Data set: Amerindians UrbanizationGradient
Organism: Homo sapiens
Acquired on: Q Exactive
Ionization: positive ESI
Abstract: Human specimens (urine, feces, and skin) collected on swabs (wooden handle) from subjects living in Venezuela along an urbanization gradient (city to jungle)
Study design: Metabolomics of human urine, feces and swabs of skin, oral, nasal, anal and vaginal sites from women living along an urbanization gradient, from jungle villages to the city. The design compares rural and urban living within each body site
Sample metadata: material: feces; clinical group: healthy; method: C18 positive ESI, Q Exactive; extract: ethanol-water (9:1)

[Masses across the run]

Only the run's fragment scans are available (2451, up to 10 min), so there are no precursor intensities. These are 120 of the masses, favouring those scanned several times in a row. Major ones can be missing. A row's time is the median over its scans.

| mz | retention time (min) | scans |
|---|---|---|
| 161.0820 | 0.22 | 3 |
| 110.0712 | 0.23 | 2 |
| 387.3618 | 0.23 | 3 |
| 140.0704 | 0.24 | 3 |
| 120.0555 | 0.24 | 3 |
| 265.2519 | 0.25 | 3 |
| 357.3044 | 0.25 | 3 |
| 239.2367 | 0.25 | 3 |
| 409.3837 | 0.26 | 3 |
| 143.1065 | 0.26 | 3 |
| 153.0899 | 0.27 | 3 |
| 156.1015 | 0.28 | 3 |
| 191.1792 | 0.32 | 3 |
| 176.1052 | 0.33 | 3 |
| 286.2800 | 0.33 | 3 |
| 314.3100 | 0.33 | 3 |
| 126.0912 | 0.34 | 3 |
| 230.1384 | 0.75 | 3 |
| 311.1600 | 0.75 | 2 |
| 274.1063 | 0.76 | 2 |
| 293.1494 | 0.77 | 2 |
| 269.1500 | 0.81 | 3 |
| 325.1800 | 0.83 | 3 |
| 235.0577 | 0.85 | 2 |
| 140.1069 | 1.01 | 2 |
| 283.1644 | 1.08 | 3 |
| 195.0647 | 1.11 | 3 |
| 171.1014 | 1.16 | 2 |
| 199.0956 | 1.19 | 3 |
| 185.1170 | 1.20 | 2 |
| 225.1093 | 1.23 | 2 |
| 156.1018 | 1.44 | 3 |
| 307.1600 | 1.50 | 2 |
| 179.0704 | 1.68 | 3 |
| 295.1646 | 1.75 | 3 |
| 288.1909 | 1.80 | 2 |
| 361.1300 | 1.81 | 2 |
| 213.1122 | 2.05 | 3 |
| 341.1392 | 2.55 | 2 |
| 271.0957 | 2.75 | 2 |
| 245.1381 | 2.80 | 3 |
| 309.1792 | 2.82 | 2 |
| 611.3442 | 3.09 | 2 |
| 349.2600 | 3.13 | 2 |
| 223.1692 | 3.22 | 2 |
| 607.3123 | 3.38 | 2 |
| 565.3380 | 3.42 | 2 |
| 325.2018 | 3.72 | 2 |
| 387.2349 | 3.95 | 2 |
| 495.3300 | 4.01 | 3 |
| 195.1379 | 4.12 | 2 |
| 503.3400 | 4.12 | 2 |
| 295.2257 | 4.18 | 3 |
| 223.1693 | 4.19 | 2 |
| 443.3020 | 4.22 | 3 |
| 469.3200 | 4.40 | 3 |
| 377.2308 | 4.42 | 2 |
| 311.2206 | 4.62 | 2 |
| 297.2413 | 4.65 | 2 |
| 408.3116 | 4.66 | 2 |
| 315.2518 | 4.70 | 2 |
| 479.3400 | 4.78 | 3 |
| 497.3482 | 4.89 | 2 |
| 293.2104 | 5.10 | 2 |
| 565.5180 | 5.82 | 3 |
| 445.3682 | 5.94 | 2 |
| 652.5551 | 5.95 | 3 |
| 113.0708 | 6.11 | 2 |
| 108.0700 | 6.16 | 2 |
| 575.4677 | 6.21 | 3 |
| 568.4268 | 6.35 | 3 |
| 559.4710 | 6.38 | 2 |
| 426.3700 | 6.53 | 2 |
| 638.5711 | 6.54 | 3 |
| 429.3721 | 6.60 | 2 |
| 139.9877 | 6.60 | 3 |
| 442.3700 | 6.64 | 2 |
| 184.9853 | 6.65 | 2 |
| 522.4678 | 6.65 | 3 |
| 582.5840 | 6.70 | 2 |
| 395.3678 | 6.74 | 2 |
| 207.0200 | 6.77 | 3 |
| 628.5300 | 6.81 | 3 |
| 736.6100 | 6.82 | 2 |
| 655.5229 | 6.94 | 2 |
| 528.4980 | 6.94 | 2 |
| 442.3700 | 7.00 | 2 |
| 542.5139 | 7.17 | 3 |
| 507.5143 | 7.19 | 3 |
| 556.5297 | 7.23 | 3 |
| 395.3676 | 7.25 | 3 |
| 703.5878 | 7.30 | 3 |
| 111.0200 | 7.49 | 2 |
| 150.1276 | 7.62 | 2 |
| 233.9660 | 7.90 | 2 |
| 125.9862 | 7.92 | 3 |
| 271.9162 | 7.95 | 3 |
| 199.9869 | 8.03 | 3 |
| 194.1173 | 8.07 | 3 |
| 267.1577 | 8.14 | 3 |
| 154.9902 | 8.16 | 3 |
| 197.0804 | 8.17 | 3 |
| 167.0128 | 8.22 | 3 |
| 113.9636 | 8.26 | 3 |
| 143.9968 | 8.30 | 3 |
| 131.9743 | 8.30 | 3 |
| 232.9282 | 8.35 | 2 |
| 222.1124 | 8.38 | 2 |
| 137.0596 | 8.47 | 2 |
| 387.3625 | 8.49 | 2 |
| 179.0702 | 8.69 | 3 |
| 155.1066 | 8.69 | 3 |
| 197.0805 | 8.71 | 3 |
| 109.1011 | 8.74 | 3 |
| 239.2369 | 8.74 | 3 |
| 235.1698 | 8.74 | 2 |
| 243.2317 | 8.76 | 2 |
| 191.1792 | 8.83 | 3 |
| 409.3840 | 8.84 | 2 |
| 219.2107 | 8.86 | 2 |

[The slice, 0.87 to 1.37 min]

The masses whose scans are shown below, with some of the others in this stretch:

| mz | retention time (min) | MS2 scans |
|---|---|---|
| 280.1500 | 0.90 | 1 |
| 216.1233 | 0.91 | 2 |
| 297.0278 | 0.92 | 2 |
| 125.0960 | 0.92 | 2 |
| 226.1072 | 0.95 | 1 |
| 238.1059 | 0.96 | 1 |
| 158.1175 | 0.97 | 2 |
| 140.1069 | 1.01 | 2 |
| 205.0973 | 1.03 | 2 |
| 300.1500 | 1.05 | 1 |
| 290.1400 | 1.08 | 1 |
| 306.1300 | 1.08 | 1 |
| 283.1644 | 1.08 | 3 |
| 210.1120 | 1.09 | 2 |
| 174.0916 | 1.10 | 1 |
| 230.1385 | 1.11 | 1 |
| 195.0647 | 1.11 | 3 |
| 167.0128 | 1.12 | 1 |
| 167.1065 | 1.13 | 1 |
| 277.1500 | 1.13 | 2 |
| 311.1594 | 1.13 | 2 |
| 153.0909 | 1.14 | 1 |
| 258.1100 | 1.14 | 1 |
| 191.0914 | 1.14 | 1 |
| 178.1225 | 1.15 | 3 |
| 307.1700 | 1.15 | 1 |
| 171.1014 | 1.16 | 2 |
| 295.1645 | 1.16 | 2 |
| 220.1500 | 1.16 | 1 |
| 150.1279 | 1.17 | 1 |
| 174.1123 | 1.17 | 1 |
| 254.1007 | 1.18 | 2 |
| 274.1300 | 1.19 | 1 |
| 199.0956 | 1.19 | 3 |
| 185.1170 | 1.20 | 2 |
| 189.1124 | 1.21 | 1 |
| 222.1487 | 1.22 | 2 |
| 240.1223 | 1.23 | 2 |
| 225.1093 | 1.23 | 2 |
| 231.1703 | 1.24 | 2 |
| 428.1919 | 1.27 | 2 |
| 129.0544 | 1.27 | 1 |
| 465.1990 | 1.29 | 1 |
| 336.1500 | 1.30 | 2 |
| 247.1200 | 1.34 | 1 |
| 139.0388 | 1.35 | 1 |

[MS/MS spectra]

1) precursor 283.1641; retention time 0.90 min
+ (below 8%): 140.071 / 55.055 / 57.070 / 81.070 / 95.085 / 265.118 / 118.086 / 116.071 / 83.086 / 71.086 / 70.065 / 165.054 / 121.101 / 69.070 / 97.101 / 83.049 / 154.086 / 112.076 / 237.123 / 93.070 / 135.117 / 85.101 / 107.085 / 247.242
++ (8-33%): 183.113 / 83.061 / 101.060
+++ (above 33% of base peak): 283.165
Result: Best ion formula, uncertain: C14H23N2O4+. Likely class: Carboxylic acids and derivatives. This scan alone may not settle the call.
Annotated peaks: m/z 55.055 C4H7+; m/z 57.070 C4H9+; m/z 69.070 C5H9+; m/z 70.065 C4H8N+; m/z 71.086 C5H11+; m/z 81.070 C6H9+; m/z 83.049 C5H7O+; m/z 83.061 C4H7N2+; m/z 83.086 C6H11+; m/z 85.101 C6H13+; m/z 93.070 C7H9+; m/z 95.085 C7H11+; m/z 97.101 C7H13+; m/z 101.060 C5H9O2+; m/z 107.085 C8H11+; m/z 112.076 C6H10NO+; m/z 116.071 C5H10NO2+; m/z 118.086 C5H12NO2+; m/z 140.071 C7H10NO2+; m/z 154.086 C8H12NO2+; m/z 165.054 C9H9O3+; m/z 183.113 C9H15N2O2+; m/z 237.123 C12H17N2O3+; m/z 283.165 C14H23N2O4+ (precursor)
Possible structures for C14H22N2O4 [M+H]+ (probability): C#CCCCC(=O)NCCCCC(NC(C)=O)C(=O)O (in silico): 11%; 2-acetamido-6-(4-ethenyl-2-oxopyrrolidin-1-yl)hexanoic acid, C=CC1CC(=O)N(CCCCC(NC(C)=O)C(=O)O)C1: 3%; none of these: 86%

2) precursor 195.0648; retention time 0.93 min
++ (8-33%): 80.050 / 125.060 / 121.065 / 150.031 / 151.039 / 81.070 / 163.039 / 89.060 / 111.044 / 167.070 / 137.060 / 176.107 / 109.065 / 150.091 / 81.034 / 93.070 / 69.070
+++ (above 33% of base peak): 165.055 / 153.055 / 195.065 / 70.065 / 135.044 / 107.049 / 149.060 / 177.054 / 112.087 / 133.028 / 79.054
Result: Precursor loses CH2O to 165.055, C2H2O to 153.055, CH2O2 to 149.060, C2H4O2 to 135.044. Fragments with one fitting formula: 93.070 C7H9+, 89.060 C4H9O2+, 81.070 C6H9+, 79.054 C6H7+, 69.070 C5H9+. Possible markers: 89.060 (polyethylene glycol unit).

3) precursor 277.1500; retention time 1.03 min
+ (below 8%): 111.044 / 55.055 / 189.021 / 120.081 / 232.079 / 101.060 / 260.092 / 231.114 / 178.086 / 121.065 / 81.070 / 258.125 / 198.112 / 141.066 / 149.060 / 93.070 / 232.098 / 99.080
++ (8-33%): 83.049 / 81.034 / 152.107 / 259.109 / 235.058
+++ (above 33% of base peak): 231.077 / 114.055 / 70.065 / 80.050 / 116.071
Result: Fragments with one fitting formula: 116.071 C5H10NO2+, 114.055 C5H8NO2+, 80.050 C5H6N+, 70.065 C4H8N+, 55.055 C4H7+. Possible markers: 70.065 (proline immonium).

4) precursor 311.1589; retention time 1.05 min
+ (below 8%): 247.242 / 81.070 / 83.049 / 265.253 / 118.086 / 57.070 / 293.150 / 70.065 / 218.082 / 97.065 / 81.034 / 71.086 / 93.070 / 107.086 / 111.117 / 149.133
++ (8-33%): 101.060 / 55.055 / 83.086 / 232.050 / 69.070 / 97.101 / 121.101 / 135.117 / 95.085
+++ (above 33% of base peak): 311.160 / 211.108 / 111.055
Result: Likely formula C15H22N2O5 ([M+H]+, ion C15H23N2O5+). This scan alone may not settle the call.
Annotated peaks: m/z 55.055 C4H7+; m/z 57.070 C4H9+; m/z 69.070 C5H9+; m/z 70.065 C4H8N+; m/z 71.086 C5H11+; m/z 81.034 C5H5O+; m/z 81.070 C6H9+; m/z 83.049 C5H7O+; m/z 83.086 C6H11+; m/z 93.070 C7H9+; m/z 95.085 C7H11+; m/z 97.065 C6H9O+; m/z 97.101 C7H13+; m/z 101.060 C5H9O2+; m/z 107.086 C8H11+; m/z 111.055 C5H7N2O+; m/z 111.117 C8H15+; m/z 118.086 C5H12NO2+; m/z 149.133 C11H17+; m/z 211.108 C10H15N2O3+; m/z 218.082 C12H12NO3+; m/z 293.150 C15H21N2O4+; m/z 311.160 C15H23N2O5+ (precursor)

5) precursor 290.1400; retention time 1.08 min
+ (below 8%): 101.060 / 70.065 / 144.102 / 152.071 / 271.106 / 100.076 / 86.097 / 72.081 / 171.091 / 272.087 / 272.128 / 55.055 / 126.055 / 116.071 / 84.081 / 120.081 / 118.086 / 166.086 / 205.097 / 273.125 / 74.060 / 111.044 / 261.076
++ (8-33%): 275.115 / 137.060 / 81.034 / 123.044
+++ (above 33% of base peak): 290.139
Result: Best ion formula, uncertain: C16H20NO4+.
Annotated peaks: m/z 55.055 C4H7+; m/z 70.065 C4H8N+; m/z 72.081 C4H10N+; m/z 74.060 C3H8NO+; m/z 81.034 C5H5O+; m/z 84.081 C5H10N+; m/z 86.097 C5H12N+; m/z 100.076 C5H10NO+; m/z 101.060 C5H9O2+; m/z 111.044 C6H7O2+; m/z 116.071 C5H10NO2+; m/z 118.086 C5H12NO2+; m/z 120.081 C8H10N+; m/z 123.044 C7H7O2+; m/z 126.055 C6H8NO2+; m/z 137.060 C8H9O2+; m/z 144.102 C7H14NO2+; m/z 152.071 C8H10NO2+; m/z 166.086 C9H12NO2+; m/z 272.128 C16H18NO3+; m/z 275.115 C15H17NO4+•; m/z 290.139 C16H20NO4+ (precursor)

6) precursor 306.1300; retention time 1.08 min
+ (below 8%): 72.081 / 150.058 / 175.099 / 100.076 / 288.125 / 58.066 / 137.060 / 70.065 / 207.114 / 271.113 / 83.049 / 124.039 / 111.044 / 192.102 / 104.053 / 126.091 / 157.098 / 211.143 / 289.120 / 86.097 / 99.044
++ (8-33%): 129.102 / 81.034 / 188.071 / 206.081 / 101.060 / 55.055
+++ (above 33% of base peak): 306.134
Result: Fragments with one fitting formula: 86.097 C5H12N+, 72.081 C4H10N+, 70.065 C4H8N+, 58.066 C3H8N+, 55.055 C4H7+. Possible markers: 86.097 (leucine or isoleucine immonium), 70.065 (proline immonium).

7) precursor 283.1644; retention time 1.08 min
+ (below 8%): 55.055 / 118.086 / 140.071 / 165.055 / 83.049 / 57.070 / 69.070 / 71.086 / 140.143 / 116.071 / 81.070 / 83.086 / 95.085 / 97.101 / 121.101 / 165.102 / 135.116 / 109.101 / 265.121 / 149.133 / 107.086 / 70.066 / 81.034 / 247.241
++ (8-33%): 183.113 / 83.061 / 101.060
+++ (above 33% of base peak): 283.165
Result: Best ion formula, uncertain: C14H23N2O4+.
Annotated peaks: m/z 55.055 C4H7+; m/z 57.070 C4H9+; m/z 69.070 C5H9+; m/z 70.066 C4H8N+; m/z 71.086 C5H11+; m/z 81.034 C5H5O+; m/z 81.070 C6H9+; m/z 83.049 C5H7O+; m/z 83.061 C4H7N2+; m/z 83.086 C6H11+; m/z 95.085 C7H11+; m/z 97.101 C7H13+; m/z 101.060 C5H9O2+; m/z 107.086 C8H11+; m/z 109.101 C8H13+; m/z 116.071 C5H10NO2+; m/z 118.086 C5H12NO2+; m/z 140.071 C7H10NO2+; m/z 140.143 C9H18N+; m/z 149.133 C11H17+; m/z 165.055 C9H9O3+; m/z 165.102 C9H13N2O+; m/z 183.113 C9H15N2O2+; m/z 283.165 C14H23N2O4+ (precursor)

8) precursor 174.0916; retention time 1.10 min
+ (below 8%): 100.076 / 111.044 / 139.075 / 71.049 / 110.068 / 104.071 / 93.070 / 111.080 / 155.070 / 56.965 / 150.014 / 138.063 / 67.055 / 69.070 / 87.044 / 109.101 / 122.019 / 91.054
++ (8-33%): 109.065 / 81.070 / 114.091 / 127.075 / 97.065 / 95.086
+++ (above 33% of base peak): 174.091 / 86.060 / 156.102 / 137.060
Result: Best ion formula, uncertain: C11H12NO+. This scan alone may not settle the call.

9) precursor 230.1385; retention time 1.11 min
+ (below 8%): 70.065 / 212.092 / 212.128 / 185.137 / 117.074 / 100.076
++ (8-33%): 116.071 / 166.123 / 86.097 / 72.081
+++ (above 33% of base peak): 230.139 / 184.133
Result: Likely formula C11H19NO4 ([M+H]+, ion C11H20NO4+).
Annotated peaks: m/z 72.081 C4H10N+; m/z 86.097 C5H12N+; m/z 116.071 C5H10NO2+; m/z 166.123 C10H16NO+; m/z 184.133 C10H18NO2+; m/z 230.139 C11H20NO4+ (precursor)

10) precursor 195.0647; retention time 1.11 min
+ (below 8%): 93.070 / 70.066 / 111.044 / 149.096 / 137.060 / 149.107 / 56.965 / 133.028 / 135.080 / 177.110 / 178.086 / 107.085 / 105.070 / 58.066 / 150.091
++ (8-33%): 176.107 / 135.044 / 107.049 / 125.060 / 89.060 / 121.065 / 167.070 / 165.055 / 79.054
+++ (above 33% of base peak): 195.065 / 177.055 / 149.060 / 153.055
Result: The ion is best explained as C10H11O4+.
Annotated peaks: m/z 79.054 C6H7+; m/z 93.070 C7H9+; m/z 105.070 C8H9+; m/z 107.049 C7H7O+; m/z 107.085 C8H11+; m/z 111.044 C6H7O2+; m/z 121.065 C8H9O+; m/z 125.060 C7H9O2+; m/z 133.028 C8H5O2+; m/z 135.044 C8H7O2+; m/z 137.060 C8H9O2+; m/z 149.060 C9H9O2+; m/z 153.055 C8H9O3+; m/z 165.055 C9H9O3+; m/z 167.070 C9H11O3+; m/z 177.055 C10H9O3+; m/z 195.065 C10H11O4+ (precursor)

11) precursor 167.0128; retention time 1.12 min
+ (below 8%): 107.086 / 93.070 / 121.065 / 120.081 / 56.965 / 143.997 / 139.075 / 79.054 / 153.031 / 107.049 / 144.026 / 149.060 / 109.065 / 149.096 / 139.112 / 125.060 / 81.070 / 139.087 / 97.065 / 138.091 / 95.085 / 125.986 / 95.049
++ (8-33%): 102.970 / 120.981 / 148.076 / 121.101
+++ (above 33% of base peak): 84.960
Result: Probably not a sample metabolite as such: calcium adduct ion, CaC5H7N2O2+. This scan alone may not settle the call.

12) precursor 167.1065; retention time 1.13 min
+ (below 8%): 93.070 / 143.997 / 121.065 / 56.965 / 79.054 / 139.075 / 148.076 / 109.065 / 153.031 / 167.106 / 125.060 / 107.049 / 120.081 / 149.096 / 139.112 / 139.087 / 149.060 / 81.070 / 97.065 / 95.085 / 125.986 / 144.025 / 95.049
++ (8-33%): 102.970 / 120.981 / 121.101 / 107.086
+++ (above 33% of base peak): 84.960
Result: Likely formula C10H14O2 ([M+H]+, ion C10H15O2+). Some main peaks are unassigned, so the spectrum may be mixed.

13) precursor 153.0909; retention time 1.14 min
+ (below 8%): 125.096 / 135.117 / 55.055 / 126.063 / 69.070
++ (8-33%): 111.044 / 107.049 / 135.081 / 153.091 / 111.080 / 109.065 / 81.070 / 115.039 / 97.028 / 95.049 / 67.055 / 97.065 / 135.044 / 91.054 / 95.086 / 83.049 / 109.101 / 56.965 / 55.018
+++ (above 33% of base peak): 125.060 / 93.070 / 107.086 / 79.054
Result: Composition C9H13O2+; not identified further.
Annotated peaks: m/z 55.018 C3H3O+; m/z 55.055 C4H7+; m/z 67.055 C5H7+; m/z 69.070 C5H9+; m/z 79.054 C6H7+; m/z 81.070 C6H9+; m/z 83.049 C5H7O+; m/z 91.054 C7H7+; m/z 93.070 C7H9+; m/z 95.049 C6H7O+; m/z 95.086 C7H11+; m/z 97.028 C5H5O2+; m/z 97.065 C6H9O+; m/z 107.049 C7H7O+; m/z 107.086 C8H11+; m/z 109.065 C7H9O+; m/z 109.101 C8H13+; m/z 111.044 C6H7O2+; m/z 111.080 C7H11O+; m/z 125.060 C7H9O2+; m/z 125.096 C8H13O+; m/z 135.081 C9H11O+; m/z 153.091 C9H13O2+ (precursor)

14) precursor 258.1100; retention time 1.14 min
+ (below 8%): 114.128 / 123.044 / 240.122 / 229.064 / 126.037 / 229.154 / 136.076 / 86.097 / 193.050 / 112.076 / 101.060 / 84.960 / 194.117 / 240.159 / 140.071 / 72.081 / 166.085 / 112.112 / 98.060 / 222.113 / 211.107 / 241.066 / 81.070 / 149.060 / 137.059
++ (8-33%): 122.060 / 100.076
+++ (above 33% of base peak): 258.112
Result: Best ion formula, uncertain: C13H17NNaO3+.
Annotated peaks: m/z 72.081 C4H10N+; m/z 81.070 C6H9+; m/z 86.097 C5H12N+; m/z 98.060 C5H8NO+; m/z 100.076 C5H10NO+; m/z 101.060 C5H9O2+; m/z 112.076 C6H10NO+; m/z 112.112 C7H14N+; m/z 122.060 C7H8NO+; m/z 123.044 C7H7O2+; m/z 136.076 C8H10NO+; m/z 137.059 C8H9O2+; m/z 140.071 C7H10NO2+; m/z 149.060 C9H9O2+; m/z 166.085 C9H12NO2+; m/z 194.117 C11H16NO2+; m/z 222.113 C12H16NO3+; m/z 258.112 C13H17NNaO3+ (precursor)
Possible structures for C13H17NO3 [M+Na]+ (probability): romifenone, O=C(CCN1CCOCC1)c1ccccc1O: 29%; 3-(4-hydroxyphenyl)-1-morpholin-4-ylpropan-1-one, O=C(CCc1ccc(O)cc1)N1CCOCC1: 4%; none of these: 67%

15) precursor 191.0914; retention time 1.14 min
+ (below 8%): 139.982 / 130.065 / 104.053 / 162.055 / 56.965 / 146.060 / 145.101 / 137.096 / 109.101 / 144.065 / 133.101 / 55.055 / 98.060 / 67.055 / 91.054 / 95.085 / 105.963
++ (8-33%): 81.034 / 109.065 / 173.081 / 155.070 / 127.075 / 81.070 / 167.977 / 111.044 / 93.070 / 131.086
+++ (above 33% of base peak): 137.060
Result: Composition C8H15O5+; not identified further.
Annotated peaks: m/z 55.055 C4H7+; m/z 67.055 C5H7+; m/z 81.034 C5H5O+; m/z 81.070 C6H9+; m/z 93.070 C7H9+; m/z 109.065 C7H9O+; m/z 111.044 C6H7O2+; m/z 127.075 C7H11O2+; m/z 137.060 C8H9O2+; m/z 155.070 C8H11O3+; m/z 173.081 C8H13O4+

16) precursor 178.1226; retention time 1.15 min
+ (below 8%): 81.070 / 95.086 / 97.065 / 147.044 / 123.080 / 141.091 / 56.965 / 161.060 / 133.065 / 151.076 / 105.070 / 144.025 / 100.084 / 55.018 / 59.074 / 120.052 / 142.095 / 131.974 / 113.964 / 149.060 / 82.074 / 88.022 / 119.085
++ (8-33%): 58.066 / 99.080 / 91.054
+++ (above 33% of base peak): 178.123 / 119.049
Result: Composition C11H16NO+; not identified further.
Annotated peaks: m/z 58.066 C3H8N+; m/z 81.070 C6H9+; m/z 91.054 C7H7+; m/z 95.086 C7H11+; m/z 97.065 C6H9O+; m/z 99.080 C6H11O+; m/z 105.070 C8H9+; m/z 119.049 C8H7O+; m/z 123.080 C8H11O+; m/z 133.065 C9H9O+; m/z 178.123 C11H16NO+ (precursor)
Possible structures for C11H16NO [M]+ (probability): (2-formylphenyl)methyl-trimethylazanium, C[N+](C)(C)Cc1ccccc1C=O: 16%; trimethyl(phenacyl)azanium, C[N+](C)(C)CC(=O)c1ccccc1: 9%; (3-formylphenyl)methyl-trimethylazanium, C[N+](C)(C)Cc1cccc(C=O)c1: 6%; none of these: 69%

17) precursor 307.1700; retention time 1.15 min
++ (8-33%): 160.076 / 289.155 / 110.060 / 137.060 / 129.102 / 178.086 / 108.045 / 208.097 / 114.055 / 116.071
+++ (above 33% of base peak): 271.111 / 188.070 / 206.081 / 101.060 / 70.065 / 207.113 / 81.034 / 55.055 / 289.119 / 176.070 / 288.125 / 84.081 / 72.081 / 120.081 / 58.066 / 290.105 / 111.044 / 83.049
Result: Fragments with one fitting formula: 120.081 C8H10N+, 116.071 C5H10NO2+, 114.055 C5H8NO2+, 84.081 C5H10N+, 72.081 C4H10N+, 70.065 C4H8N+, 58.066 C3H8N+, 55.055 C4H7+. Possible markers: 120.081 (phenylalanine immonium), 84.081 (lysine or pipecolate immonium), 70.065 (proline immonium).

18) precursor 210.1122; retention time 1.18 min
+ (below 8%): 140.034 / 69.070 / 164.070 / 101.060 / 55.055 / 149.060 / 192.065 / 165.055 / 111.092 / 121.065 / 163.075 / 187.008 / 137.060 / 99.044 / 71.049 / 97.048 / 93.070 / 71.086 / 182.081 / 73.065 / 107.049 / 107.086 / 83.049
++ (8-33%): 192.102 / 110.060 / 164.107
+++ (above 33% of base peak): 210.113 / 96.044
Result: Composition C11H16NO3+; not identified further.
Annotated peaks: m/z 55.055 C4H7+; m/z 69.070 C5H9+; m/z 96.044 C5H6NO+; m/z 101.060 C5H9O2+; m/z 110.060 C6H8NO+; m/z 140.034 C6H6NO3+; m/z 149.060 C9H9O2+; m/z 164.070 C9H10NO2+; m/z 164.107 C10H14NO+; m/z 165.055 C9H9O3+; m/z 192.102 C11H14NO2+; m/z 210.113 C11H16NO3+ (precursor)

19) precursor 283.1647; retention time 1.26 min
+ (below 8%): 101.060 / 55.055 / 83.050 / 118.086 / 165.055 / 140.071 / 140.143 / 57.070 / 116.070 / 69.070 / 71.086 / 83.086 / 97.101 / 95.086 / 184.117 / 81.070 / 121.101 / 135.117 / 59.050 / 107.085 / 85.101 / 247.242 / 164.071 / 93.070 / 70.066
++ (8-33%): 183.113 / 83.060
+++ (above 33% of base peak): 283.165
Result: Best ion formula, uncertain: C14H23N2O4+.
Annotated peaks: m/z 55.055 C4H7+; m/z 57.070 C4H9+; m/z 69.070 C5H9+; m/z 71.086 C5H11+; m/z 83.050 C5H7O+; m/z 83.060 C4H7N2+; m/z 83.086 C6H11+; m/z 97.101 C7H13+; m/z 101.060 C5H9O2+; m/z 116.070 C5H10NO2+; m/z 118.086 C5H12NO2+; m/z 140.071 C7H10NO2+; m/z 140.143 C9H18N+; m/z 165.055 C9H9O3+; m/z 183.113 C9H15N2O2+; m/z 283.165 C14H23N2O4+ (precursor)
Possible structures for C14H23N2O4 [M]+ (probability): Cc1n(CCCCC(=O)O)cc[n+]1CCCCC(=O)O (in silico): 16%; none of these: 84%

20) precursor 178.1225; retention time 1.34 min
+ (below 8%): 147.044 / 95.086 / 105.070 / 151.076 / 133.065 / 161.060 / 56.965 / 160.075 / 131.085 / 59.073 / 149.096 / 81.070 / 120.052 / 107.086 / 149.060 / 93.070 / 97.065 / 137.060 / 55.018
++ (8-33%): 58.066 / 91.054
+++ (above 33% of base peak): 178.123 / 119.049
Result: Composition C11H16NO+; not identified further.
Annotated peaks: m/z 58.066 C3H8N+; m/z 91.054 C7H7+; m/z 95.086 C7H11+; m/z 105.070 C8H9+; m/z 119.049 C8H7O+; m/z 133.065 C9H9O+; m/z 178.123 C11H16NO+ (precursor)
Possible structures for C11H16NO [M]+ (probability): (2-formylphenyl)methyl-trimethylazanium, C[N+](C)(C)Cc1ccccc1C=O: 16%; trimethyl(phenacyl)azanium, C[N+](C)(C)CC(=O)c1ccccc1: 9%; (3-formylphenyl)methyl-trimethylazanium, C[N+](C)(C)Cc1cccc(C=O)c1: 6%; none of these: 69%

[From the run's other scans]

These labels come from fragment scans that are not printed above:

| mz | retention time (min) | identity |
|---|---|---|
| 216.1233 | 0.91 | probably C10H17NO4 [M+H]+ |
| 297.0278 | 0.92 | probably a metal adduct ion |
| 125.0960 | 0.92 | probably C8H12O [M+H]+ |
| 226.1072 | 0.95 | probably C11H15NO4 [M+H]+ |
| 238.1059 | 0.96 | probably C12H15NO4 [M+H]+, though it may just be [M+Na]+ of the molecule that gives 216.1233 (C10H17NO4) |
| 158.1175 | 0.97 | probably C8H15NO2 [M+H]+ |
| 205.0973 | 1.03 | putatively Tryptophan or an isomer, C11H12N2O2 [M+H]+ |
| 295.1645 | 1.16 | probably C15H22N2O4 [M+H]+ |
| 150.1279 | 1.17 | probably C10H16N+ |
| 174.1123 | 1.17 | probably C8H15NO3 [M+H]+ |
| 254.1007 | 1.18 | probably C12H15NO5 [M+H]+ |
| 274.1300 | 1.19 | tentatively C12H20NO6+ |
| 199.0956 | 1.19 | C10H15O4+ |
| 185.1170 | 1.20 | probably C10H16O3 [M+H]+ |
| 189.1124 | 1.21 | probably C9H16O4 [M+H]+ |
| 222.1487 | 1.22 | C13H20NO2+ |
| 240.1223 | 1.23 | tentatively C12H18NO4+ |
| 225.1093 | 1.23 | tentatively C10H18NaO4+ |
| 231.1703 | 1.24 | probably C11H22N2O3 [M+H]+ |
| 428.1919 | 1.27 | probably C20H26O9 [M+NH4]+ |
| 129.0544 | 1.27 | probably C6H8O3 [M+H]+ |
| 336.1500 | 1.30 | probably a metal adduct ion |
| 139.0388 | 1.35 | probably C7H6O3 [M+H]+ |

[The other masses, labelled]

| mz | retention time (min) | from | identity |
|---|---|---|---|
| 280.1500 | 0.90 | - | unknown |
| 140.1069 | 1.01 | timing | probably [M+H-H2O]+ of the molecule that gives 158.1175 (C8H15NO2) |
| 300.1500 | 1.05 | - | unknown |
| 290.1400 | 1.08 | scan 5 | tentatively C16H20NO4+ |
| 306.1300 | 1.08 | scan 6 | unknown |
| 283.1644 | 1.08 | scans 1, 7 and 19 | tentatively C14H23N2O4+ |
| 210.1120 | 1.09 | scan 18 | C11H16NO3+ |
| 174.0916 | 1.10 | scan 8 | tentatively C11H12NO+ |
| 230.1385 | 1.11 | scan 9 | probably C11H19NO4 [M+H]+ |
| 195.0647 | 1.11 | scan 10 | C10H11O4+ |
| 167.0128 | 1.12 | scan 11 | probably a calcium adduct ion |
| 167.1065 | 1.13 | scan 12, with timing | probably [M+H-H2O]+ of the molecule that gives 185.1170 (C10H16O3) |
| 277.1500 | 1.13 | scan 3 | unknown |
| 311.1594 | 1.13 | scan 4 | probably C15H22N2O5 [M+H]+ |
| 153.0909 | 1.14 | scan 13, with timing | probably [M+H-2H2O]+ of the molecule that gives 189.1124 (C9H16O4) |
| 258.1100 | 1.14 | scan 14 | tentatively C13H17NNaO3+ |
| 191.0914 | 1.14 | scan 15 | C8H15O5+ |
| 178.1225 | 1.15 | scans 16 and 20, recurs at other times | C11H16NO+ (perhaps background, or a peak's tail) |
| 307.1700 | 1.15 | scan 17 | unknown |
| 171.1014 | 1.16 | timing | probably [M+H-H2O]+ of the molecule that gives 189.1124 (C9H16O4) |
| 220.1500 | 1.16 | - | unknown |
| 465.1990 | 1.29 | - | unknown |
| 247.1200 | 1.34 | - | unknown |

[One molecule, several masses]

- At 0.97 min, 2 masses probably come from one molecule, C8H15NO2: 158.1175 [M+H]+ and 140.1069 [M+H-H2O]+.
- At 1.20 min, 2 masses probably come from one molecule, C10H16O3: 185.1170 [M+H]+ and 167.1065 [M+H-H2O]+.
- At 1.21 min, 3 masses probably come from one molecule, C9H16O4: 189.1124 [M+H]+, 171.1014 [M+H-H2O]+ and 153.0909 [M+H-2H2O]+.